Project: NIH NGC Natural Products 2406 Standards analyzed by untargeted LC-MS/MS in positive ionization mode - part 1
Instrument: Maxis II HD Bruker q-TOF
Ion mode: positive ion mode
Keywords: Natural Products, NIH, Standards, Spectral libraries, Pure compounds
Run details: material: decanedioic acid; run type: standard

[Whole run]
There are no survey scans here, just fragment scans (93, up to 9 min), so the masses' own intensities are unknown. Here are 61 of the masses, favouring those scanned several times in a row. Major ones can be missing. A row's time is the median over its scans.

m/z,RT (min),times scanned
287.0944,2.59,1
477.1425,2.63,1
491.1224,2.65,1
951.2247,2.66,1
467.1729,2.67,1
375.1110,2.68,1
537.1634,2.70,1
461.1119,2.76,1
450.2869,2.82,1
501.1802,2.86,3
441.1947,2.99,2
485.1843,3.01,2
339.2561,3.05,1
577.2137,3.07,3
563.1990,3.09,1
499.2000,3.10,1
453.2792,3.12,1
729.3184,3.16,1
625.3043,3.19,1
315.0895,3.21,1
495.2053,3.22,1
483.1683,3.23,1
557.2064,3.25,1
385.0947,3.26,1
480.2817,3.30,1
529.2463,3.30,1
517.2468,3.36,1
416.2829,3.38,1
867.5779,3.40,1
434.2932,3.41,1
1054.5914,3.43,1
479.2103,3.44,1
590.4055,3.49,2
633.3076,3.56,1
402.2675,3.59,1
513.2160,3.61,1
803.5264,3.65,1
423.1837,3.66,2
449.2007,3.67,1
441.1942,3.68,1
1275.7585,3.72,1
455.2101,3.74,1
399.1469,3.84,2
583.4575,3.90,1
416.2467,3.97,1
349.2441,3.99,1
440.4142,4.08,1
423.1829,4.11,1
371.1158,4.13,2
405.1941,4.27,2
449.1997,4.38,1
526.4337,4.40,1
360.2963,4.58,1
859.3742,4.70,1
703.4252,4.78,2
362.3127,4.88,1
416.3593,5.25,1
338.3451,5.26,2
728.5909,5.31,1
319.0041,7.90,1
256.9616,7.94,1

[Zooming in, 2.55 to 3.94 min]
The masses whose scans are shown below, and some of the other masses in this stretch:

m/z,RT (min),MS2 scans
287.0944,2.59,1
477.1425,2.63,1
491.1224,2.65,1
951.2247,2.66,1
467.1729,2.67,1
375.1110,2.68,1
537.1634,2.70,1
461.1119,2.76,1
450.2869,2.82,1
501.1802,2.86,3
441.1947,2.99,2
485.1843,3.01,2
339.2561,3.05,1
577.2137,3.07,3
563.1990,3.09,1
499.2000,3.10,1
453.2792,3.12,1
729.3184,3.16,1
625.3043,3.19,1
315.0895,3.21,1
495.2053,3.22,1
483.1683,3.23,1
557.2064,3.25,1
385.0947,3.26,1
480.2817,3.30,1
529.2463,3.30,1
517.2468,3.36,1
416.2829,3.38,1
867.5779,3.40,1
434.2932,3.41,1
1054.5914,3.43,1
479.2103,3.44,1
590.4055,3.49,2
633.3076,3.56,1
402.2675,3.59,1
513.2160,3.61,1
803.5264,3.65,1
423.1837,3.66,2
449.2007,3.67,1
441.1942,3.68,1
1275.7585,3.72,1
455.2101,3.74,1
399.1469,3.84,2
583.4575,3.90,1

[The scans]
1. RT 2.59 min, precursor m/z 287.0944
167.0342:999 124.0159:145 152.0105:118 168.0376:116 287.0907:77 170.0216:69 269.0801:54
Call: Tentative composition C16H15O5+.
Possible structures for C16H14O5 [M+H]+ (probability):
Helichrysetin, COc1cc(O)cc(O)c1C(=O)C=Cc1ccc(O)cc1: 0.29
Sakuranetin, COc1cc(O)c2c(c1)OC(c1ccc(O)cc1)CC2=O: 0.05
other: 0.66
Peak assignments:
167.0342 C8H7O4+
269.0801 C16H13O4+ (H2O lost)
287.0907 C16H15O5+ (precursor)

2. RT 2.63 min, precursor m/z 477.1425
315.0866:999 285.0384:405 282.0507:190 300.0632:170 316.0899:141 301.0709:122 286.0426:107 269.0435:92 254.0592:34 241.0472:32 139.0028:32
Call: linaroside, COc1ccc(-c2cc(=O)c3c(O)c(OC)c(OC4OC(CO)C(O)C(O)C4O)cc3o2)cc1 or a close isomer (C23H24O11, [M+H]+).
Peak assignments:
269.0435 C15H9O5+
285.0384 C15H9O6+
301.0709 C16H13O6+
315.0866 C17H15O6+

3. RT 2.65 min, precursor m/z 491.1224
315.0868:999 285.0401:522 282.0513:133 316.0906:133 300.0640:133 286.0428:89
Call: Likely formula C23H22O12 ([M+H]+, ion C23H23O12+). Likely class: Flavonoids.
Peak assignments:
285.0401 C15H9O6+
315.0868 C17H15O6+

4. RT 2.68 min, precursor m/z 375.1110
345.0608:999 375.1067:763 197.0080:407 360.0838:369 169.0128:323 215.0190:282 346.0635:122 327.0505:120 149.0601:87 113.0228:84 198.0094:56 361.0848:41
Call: [M+H]+ of C19H18O8; a weak lead is skullcapflavone II, COc1cccc(O)c1-c1cc(=O)c2c(O)c(OC)c(OC)c(OC)c2o1 or something close to it. Likely class: Flavonoids.
Peak assignments:
113.0228 C5H5O3+
149.0601 C9H9O2+
169.0128 C7H5O5+
197.0080 C8H5O6+
215.0190 C8H7O7+
327.0505 C17H11O7+
345.0608 C17H13O8+ (C2H6 lost)
375.1067 C19H19O8+ (precursor)

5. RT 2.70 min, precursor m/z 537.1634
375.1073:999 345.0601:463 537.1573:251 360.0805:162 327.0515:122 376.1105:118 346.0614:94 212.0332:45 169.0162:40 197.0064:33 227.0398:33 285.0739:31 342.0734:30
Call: Likely formula C25H28O13 ([M+H]+, ion C25H29O13+). Likely class: Flavonoids.
Peak assignments:
327.0515 C17H11O7+
345.0601 C17H13O8+
375.1073 C19H19O8+
537.1573 C25H29O13+ (precursor)

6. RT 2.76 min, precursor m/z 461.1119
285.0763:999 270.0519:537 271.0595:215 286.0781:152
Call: Likely formula C22H20O11 ([M+H]+, ion C22H21O11+).
Peak assignments:
271.0595 C15H11O5+
285.0763 C16H13O5+

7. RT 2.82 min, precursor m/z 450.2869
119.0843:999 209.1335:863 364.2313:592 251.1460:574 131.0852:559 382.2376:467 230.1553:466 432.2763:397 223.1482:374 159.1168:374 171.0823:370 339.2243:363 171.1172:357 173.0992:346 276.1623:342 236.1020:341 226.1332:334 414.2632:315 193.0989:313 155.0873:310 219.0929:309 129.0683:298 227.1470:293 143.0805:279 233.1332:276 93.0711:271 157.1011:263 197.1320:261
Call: Tentative composition C25H40NO6+.
Possible structures for C25H39NO6 [M+H]+ (probability):
Aspochalasin L, COC1CC(=O)C23C(=O)NC(CC(C)C)C2C(C)=C(C)C(O)C3C=C(C)CCC(O)C1O: 0.13
other: 0.87
Peak assignments:
93.0711 C7H9+
119.0843 C9H11+
129.0683 C10H9+
131.0852 C10H11+
155.0873 C12H11+
157.1011 C12H13+
159.1168 C12H15+
171.0823 C12H11O+
171.1172 C13H15+
193.0989 C15H13+
197.1320 C15H17+
209.1335 C16H17+
223.1482 C17H19+
230.1553 C15H20NO+
233.1332 C18H17+
251.1460 C11H23O6+
276.1623 C16H22NO3+
364.2313 C24H30NO2+
382.2376 C24H32NO3+
414.2632 C25H36NO4+ (2 H2O lost)
432.2763 C25H38NO5+ (H2O lost)

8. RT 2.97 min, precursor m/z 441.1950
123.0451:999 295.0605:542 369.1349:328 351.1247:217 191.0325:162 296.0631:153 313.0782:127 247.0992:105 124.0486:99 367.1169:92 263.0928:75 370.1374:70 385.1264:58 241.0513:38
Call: Likely formula C25H28O7 ([M+H]+, ion C25H29O7+).
Peak assignments:
123.0451 C7H7O2+
191.0325 C10H7O4+
247.0992 C14H15O4+
263.0928 C14H15O5+
295.0605 C17H11O5+
351.1247 C21H19O5+ (C4H10O2 lost)
367.1169 C21H19O6+ (C4H10O lost)
369.1349 C21H21O6+ (C4H8O lost)
385.1264 C21H21O7+ (C4H8 lost)

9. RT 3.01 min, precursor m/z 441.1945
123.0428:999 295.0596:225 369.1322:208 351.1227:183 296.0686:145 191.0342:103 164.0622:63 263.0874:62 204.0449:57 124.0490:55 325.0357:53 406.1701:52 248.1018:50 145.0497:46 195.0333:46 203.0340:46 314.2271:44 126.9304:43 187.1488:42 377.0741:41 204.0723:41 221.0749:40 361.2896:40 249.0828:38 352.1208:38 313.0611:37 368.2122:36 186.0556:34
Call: Tentative composition C25H29O7+. A better scan would help confirm this.
Peak assignments:
123.0428 C7H7O2+
145.0497 C6H9O4+
187.1488 C14H19+
191.0342 C10H7O4+
203.0340 C11H7O4+
295.0596 C17H11O5+
351.1227 C21H19O5+ (C4H10O2 lost)
369.1322 C21H21O6+ (C4H8O lost)

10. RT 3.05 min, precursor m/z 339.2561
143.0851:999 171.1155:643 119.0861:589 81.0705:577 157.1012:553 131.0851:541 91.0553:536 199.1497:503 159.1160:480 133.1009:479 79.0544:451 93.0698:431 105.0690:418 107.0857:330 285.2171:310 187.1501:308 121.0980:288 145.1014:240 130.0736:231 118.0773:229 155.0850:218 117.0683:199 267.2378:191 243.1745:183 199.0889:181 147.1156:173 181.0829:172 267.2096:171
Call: Tentative composition C20H35O4+.
Peak assignments:
79.0544 C6H7+
81.0705 C6H9+
91.0553 C7H7+
93.0698 C7H9+
105.0690 C8H9+
107.0857 C8H11+
117.0683 C9H9+
119.0861 C9H11+
131.0851 C10H11+
133.1009 C10H13+
143.0851 C11H11+
145.1014 C11H13+
147.1156 C11H15+
155.0850 C12H11+
157.1012 C12H13+
159.1160 C12H15+
171.1155 C13H15+
243.1745 C17H23O+
267.2096 C20H27+

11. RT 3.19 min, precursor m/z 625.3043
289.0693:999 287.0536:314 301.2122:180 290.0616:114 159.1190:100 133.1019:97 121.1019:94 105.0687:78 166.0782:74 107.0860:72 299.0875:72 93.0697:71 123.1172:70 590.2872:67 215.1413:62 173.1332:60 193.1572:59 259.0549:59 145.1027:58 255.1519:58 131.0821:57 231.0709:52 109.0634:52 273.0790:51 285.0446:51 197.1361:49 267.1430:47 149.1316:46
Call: Tentative composition C35H45O10+.
Possible structures for C35H44O10 [M+H]+ (probability):
Asperphenalenone C, CC(=CCCC(C)=CCC1(O)C(=O)c2c(O)cc(C)c3c(O)c(C)c(O)c(c23)C1=O)CCC=C(CCC(O)C(C)(C)O)C(=O)O: 0.21
other: 0.79
Peak assignments:
93.0697 C7H9+
105.0687 C8H9+
107.0860 C8H11+
109.0634 C7H9O+
121.1019 C9H13+
123.1172 C9H15+
133.1019 C10H13+
145.1027 C11H13+
149.1316 C11H17+
173.1332 C13H17+
193.1572 C13H21O+
215.1413 C15H19O+
231.0709 C6H15O9+
267.1430 C11H23O7+
287.0536 C15H11O6+
289.0693 C15H13O6+

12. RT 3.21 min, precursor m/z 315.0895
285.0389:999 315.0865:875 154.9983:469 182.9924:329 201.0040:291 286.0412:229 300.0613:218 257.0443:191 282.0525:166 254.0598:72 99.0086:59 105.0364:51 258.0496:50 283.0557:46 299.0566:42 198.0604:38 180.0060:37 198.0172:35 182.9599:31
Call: Likely formula C17H14O6 ([M+H]+, ion C17H15O6+). Likely class: Flavonoids.
Peak assignments:
99.0086 C4H3O3+
257.0443 C14H9O5+ (C3H6O lost)
285.0389 C15H9O6+ (C2H6 lost)
299.0566 C16H11O6+ (CH4 lost)
315.0865 C17H15O6+ (precursor)

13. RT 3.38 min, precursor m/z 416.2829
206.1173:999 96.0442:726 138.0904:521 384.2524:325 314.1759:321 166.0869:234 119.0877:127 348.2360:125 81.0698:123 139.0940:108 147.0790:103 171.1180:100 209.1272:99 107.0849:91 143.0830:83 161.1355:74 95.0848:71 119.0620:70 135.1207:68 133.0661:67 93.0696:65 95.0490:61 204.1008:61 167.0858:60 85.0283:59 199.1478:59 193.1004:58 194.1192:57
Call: Tentative composition C25H38NO4+.
Peak assignments:
81.0698 C6H9+
85.0283 C4H5O2+
93.0696 C7H9+
95.0490 C6H7O+
95.0848 C7H11+
96.0442 C5H6NO+
107.0849 C8H11+
133.0661 C9H9O+
138.0904 C8H12NO+
147.0790 C10H11O+
166.0869 C9H12NO2+
167.0858 C13H11+
171.1180 C13H15+
193.1004 C15H13+
194.1192 C11H16NO2+
199.1478 C15H19+
204.1008 C12H14NO2+
206.1173 C12H16NO2+
314.1759 C19H24NO3+
348.2360 C24H30NO+
384.2524 C24H34NO3+ (CH4O lost)

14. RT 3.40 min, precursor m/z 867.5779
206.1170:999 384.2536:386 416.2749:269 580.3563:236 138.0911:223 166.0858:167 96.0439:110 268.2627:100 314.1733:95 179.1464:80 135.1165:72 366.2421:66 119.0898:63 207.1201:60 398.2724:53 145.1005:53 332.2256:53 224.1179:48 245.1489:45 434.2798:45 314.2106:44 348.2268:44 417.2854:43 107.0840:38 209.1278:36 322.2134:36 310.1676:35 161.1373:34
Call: Tentative composition C50H79N2O10+. Another ion of the same compound would help confirm this.
Peak assignments:
96.0439 C5H6NO+
135.1165 C10H15+
138.0911 C8H12NO+
145.1005 C11H13+
166.0858 C9H12NO2+
206.1170 C12H16NO2+
245.1489 C11H21N2O4+
268.2627 C17H34NO+
314.1733 C19H24NO3+
314.2106 C20H28NO2+
366.2421 C24H32NO2+
384.2536 C24H34NO3+

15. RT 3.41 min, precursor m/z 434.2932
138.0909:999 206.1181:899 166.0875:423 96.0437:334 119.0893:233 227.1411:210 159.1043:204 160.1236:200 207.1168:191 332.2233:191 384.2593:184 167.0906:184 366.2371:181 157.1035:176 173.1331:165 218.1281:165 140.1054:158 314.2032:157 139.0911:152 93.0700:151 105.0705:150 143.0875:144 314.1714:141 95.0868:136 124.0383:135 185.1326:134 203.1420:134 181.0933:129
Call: [M+H]+ of C25H39NO5; best candidate, uncertain: Flavichalasine F, COC1CC(=O)C23C(=O)NC(CC(C)C)C2C(C)C(C)=CC3C=C(C)CCC(O)C1O.
Possible structures for C25H39NO5 [M+H]+ (probability):
Flavichalasine F, COC1CC(=O)C23C(=O)NC(CC(C)C)C2C(C)C(C)=CC3C=C(C)CCC(O)C1O: 0.52
aspochalasin K, COC1C(O)CCC(C)=CC2C=C(C)C(C)C3C(CC(C)C)NC(=O)C23C(=O)CC1O: 0.11
19-hydroxyl-19,20-dihydrophomacin C, CC1=CC2C=C(C)C(C)C3C(CC(C)C)NC(=O)C23C(=O)CC(O)C(O)CC(CO)C1: 0.04
other: 0.33
Peak assignments:
93.0700 C7H9+
95.0868 C7H11+
96.0437 C5H6NO+
105.0705 C8H9+
124.0383 C6H6NO2+
138.0909 C8H12NO+
140.1054 C8H14NO+
166.0875 C9H12NO2+
173.1331 C13H17+
185.1326 C14H17+
203.1420 C14H19O+
206.1181 C12H16NO2+
207.1168 C16H15+
227.1411 C16H19O+
332.2233 C20H30NO3+

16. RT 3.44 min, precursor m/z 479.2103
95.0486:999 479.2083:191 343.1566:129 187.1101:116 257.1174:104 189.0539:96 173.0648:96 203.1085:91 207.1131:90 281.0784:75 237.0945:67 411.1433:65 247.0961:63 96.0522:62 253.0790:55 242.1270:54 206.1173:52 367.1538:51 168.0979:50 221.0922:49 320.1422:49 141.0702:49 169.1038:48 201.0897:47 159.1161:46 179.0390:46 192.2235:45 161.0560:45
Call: Tentative composition C28H31O7+.
Peak assignments:
95.0486 C6H7O+
141.0702 C11H9+
159.1161 C12H15+
187.1101 C13H15O+
189.0539 C11H9O3+
201.0897 C13H13O2+
203.1085 C13H15O2+
237.0945 C9H17O7+
247.0961 C14H15O4+
257.1174 C16H17O3+
281.0784 C17H13O4+
343.1566 C20H23O5+
367.1538 C22H23O5+
411.1433 C23H23O7+ (C5H8 lost)
479.2083 C28H31O7+ (precursor)

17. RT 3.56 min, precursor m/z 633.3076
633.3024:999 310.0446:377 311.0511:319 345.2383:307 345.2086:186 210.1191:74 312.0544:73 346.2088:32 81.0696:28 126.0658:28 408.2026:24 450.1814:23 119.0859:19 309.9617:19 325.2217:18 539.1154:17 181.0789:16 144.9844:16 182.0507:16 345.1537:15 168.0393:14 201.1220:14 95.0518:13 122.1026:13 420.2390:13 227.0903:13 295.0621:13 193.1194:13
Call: Likely formula C35H46O9 ([M+Na]+, ion C35H46NaO9+). Likely class: Prenol lipids.
Possible structures for C35H46O9 [M+Na]+ (probability):
Asperphenalenone M, CC(=CCC1(O)C(=O)c2c(O)cc(C)c3c(O)c(C)c(O)c(c23)C1=O)CCC=C(C)CCC(O)C1(C)CCC(C(C)(C)O)O1: 0.10
Asperphenalenone E, CC(=CCCC(C)=CCC1(O)C(=O)c2c(O)cc(C)c3c(O)c(C)c(O)c(c23)C1=O)CCC=C(CO)CCC(O)C(C)(C)O: 0.09
other: 0.81
Peak assignments:
81.0696 C6H9+
119.0859 C9H11+
325.2217 C15H33O7+
345.2086 C21H29O4+
345.2383 C20H34NaO3+
633.3024 C35H46NaO9+ (precursor)

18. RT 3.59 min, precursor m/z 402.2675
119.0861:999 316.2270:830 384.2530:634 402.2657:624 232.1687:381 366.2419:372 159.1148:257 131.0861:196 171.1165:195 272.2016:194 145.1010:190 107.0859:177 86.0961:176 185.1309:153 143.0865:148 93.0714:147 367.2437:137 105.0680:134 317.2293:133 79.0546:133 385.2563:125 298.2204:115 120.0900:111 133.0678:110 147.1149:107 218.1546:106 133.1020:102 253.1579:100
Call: Ion formula C24H36NO4+; adduct and structure open.
Possible structures for C24H35NO4 [M+H]+ (probability):
CC1=CC2C=C(C)C(C)C3C(CC(C)C)NC(=O)C23OC(=O)C=CCC(O)CC1: 0.20
other: 0.80
Peak assignments:
79.0546 C6H7+
86.0961 C5H12N+
93.0714 C7H9+
107.0859 C8H11+
119.0861 C9H11+
131.0861 C10H11+
133.1020 C10H13+
143.0865 C11H11+
145.1010 C11H13+
171.1165 C13H15+
185.1309 C14H17+
218.1546 C14H20NO+
232.1687 C15H22NO+
253.1579 C18H21O+
272.2016 C18H26NO+
316.2270 C20H30NO2+ (C4H6O2 lost)
366.2419 C24H32NO2+ (2 H2O lost)
384.2530 C24H34NO3+ (H2O lost)
402.2657 C24H36NO4+ (precursor)

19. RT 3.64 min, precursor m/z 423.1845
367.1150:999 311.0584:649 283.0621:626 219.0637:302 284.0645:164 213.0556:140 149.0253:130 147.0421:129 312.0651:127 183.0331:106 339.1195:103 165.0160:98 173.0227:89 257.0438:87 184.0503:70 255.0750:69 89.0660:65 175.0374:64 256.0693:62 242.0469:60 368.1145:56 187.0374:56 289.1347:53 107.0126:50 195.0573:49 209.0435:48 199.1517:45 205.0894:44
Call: Tentative composition C25H27O6+.
Possible structures for C25H26O6 [M+H]+ (probability):
Cudraflavone C, CC(C)=CCc1c(O)cc2oc(-c3ccc(O)cc3O)c(CC=C(C)C)c(=O)c2c1O: 0.09
Mulberrin, CC(C)=CCc1c(-c2ccc(O)cc2O)oc2c(CC=C(C)C)c(O)cc(O)c2c1=O: 0.03
other: 0.88
Peak assignments:
149.0253 C8H5O3+
175.0374 C10H7O3+
187.0374 C11H7O3+
209.0435 C10H9O5+
213.0556 C13H9O3+
219.0637 C12H11O4+
257.0438 C14H9O5+
283.0621 C16H11O5+
311.0584 C17H11O6+
339.1195 C20H19O5+ (C5H8O lost)
367.1150 C21H19O6+ (C4H8 lost)

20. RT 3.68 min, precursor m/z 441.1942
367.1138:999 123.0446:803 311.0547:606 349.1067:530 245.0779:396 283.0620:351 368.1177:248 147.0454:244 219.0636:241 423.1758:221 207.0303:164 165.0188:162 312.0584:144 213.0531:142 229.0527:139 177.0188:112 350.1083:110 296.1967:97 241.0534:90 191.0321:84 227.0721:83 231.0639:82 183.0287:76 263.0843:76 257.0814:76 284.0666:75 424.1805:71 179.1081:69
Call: Tentative composition C25H29O7+.
Peak assignments:
123.0446 C7H7O2+
147.0454 C9H7O2+
165.0188 C8H5O4+
177.0188 C9H5O4+
179.1081 C11H15O2+
183.0287 C8H7O5+
191.0321 C10H7O4+
207.0303 C10H7O5+
213.0531 C13H9O3+
219.0636 C12H11O4+
227.0721 C14H11O3+
231.0639 C13H11O4+
257.0814 C15H13O4+
283.0620 C16H11O5+
311.0547 C17H11O6+
367.1138 C21H19O6+ (C4H10O lost)
423.1758 C25H27O6+ (H2O lost)

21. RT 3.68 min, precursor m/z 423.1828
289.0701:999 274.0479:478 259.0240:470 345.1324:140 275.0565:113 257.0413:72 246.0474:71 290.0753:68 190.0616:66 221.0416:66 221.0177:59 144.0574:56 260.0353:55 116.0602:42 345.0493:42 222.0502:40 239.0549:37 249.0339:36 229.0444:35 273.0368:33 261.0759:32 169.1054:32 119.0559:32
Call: Tentative composition C25H27O6+. A better scan would help confirm this.
Peak assignments:
259.0240 C13H7O6+
275.0565 C14H11O6+
289.0701 C15H13O6+
345.1324 C19H21O6+ (C6H6 lost)

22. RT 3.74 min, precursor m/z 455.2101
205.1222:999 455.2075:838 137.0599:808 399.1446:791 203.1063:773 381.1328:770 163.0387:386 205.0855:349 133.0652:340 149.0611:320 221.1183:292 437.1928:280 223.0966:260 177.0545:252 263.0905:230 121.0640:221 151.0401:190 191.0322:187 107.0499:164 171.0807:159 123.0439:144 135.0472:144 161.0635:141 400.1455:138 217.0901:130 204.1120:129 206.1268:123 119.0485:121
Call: Tentative composition C26H31O7+.
Peak assignments:
107.0499 C7H7O+
119.0485 C8H7O+
121.0640 C8H9O+
123.0439 C7H7O2+
133.0652 C9H9O+
137.0599 C8H9O2+
149.0611 C9H9O2+
151.0401 C8H7O3+
163.0387 C9H7O3+
171.0807 C12H11O+
177.0545 C10H9O3+
191.0322 C10H7O4+
203.1063 C13H15O2+
205.0855 C12H13O3+
205.1222 C13H17O2+
221.1183 C13H17O3+
223.0966 C12H15O4+
263.0905 C14H15O5+
381.1328 C22H21O6+ (C4H10O lost)
399.1446 C22H23O7+ (C4H8 lost)
437.1928 C26H29O6+ (H2O lost)
455.2075 C26H31O7+ (precursor)

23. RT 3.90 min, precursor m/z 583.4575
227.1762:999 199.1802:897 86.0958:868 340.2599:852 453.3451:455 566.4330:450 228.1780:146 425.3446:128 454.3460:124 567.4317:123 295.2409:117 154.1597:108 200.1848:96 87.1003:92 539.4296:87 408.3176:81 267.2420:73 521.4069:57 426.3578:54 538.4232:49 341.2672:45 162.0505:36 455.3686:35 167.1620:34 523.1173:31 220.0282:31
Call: Tentative composition C30H59N6O5+.
Possible structures (probability):
Viscumamide, CCC(C)C1NC(=O)C(CC(C)C)NC(=O)C(C(C)CC)NC(=O)C(CC(C)C)NC(=O)C(CC(C)C)NC1=O as [M+NH4]+: 0.12
CC(C)CC(N)C(=O)NC(CC(C)C)C(=O)NC(CC(C)C)C(=O)NC(CC(C)C)C(=O)NC(CC(C)C)C(N)=O as [M+H]+ (in silico): 0.06
Clavatustide C, CCC(C)C1NC(=O)C(CC(C)C)NC(=O)C(CC(C)C)NC(=O)C(CC(C)C)NC(=O)C(C(C)CC)NC1=O as [M+NH4]+: 0.06
other: 0.76
Peak assignments:
86.0958 C5H12N+
154.1597 C10H20N+
199.1802 C11H23N2O+
227.1762 C12H23N2O2+
267.2420 C16H31N2O+
340.2599 C18H34N3O3+
426.3578 C25H48NO4+
521.4069 C29H53N4O4+ (CH6N2O lost)
539.4296 C28H55N6O4+ (C2H4O lost)
566.4330 C30H56N5O5+ (NH3 lost)

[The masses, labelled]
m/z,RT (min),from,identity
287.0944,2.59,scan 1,tentatively C16H15O5+
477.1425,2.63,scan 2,"linaroside or an isomer, C23H24O11 [M+H]+"
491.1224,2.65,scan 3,probably C23H22O12 [M+H]+
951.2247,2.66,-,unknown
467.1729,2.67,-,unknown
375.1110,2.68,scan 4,"tentatively skullcapflavone II or an isomer, C19H18O8 [M+H]+"
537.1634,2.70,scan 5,probably C25H28O13 [M+H]+
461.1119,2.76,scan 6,probably C22H20O11 [M+H]+
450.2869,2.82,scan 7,tentatively C25H40NO6+
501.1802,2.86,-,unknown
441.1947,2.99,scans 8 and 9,probably C25H28O7 [M+H]+
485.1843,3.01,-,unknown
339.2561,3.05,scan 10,tentatively C20H35O4+
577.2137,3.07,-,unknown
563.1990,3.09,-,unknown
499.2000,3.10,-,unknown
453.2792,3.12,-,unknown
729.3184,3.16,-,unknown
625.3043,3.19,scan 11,tentatively C35H45O10+
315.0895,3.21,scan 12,probably C17H14O6 [M+H]+
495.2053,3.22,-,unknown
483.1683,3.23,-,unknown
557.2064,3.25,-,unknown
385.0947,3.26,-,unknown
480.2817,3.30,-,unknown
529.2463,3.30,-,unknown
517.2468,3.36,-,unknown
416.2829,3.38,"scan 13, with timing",probably [M+H-H2O]+ of the molecule that gives 434.2932 (tentatively Flavichalasine F)
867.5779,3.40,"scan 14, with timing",probably [2M+H]+ of the molecule that gives 434.2932 (tentatively Flavichalasine F)
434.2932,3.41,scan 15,"tentatively Flavichalasine F, C25H39NO5 [M+H]+"
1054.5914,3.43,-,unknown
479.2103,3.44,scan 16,tentatively C28H31O7+
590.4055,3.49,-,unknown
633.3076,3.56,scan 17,probably C35H46O9 [M+Na]+
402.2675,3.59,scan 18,C24H36NO4+
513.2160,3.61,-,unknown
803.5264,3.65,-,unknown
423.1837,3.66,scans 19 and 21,tentatively C25H27O6+
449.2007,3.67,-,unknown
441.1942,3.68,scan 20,tentatively C25H29O7+
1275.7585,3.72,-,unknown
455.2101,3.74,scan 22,tentatively C26H31O7+
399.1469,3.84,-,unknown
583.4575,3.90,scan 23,tentatively C30H59N6O5+

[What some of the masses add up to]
- At 3.41 min, 3 masses probably come from one molecule, tentatively Flavichalasine F (C25H39NO5): 434.2932 [M+H]+, 416.2829 [M+H-H2O]+ and 867.5779 [2M+H]+.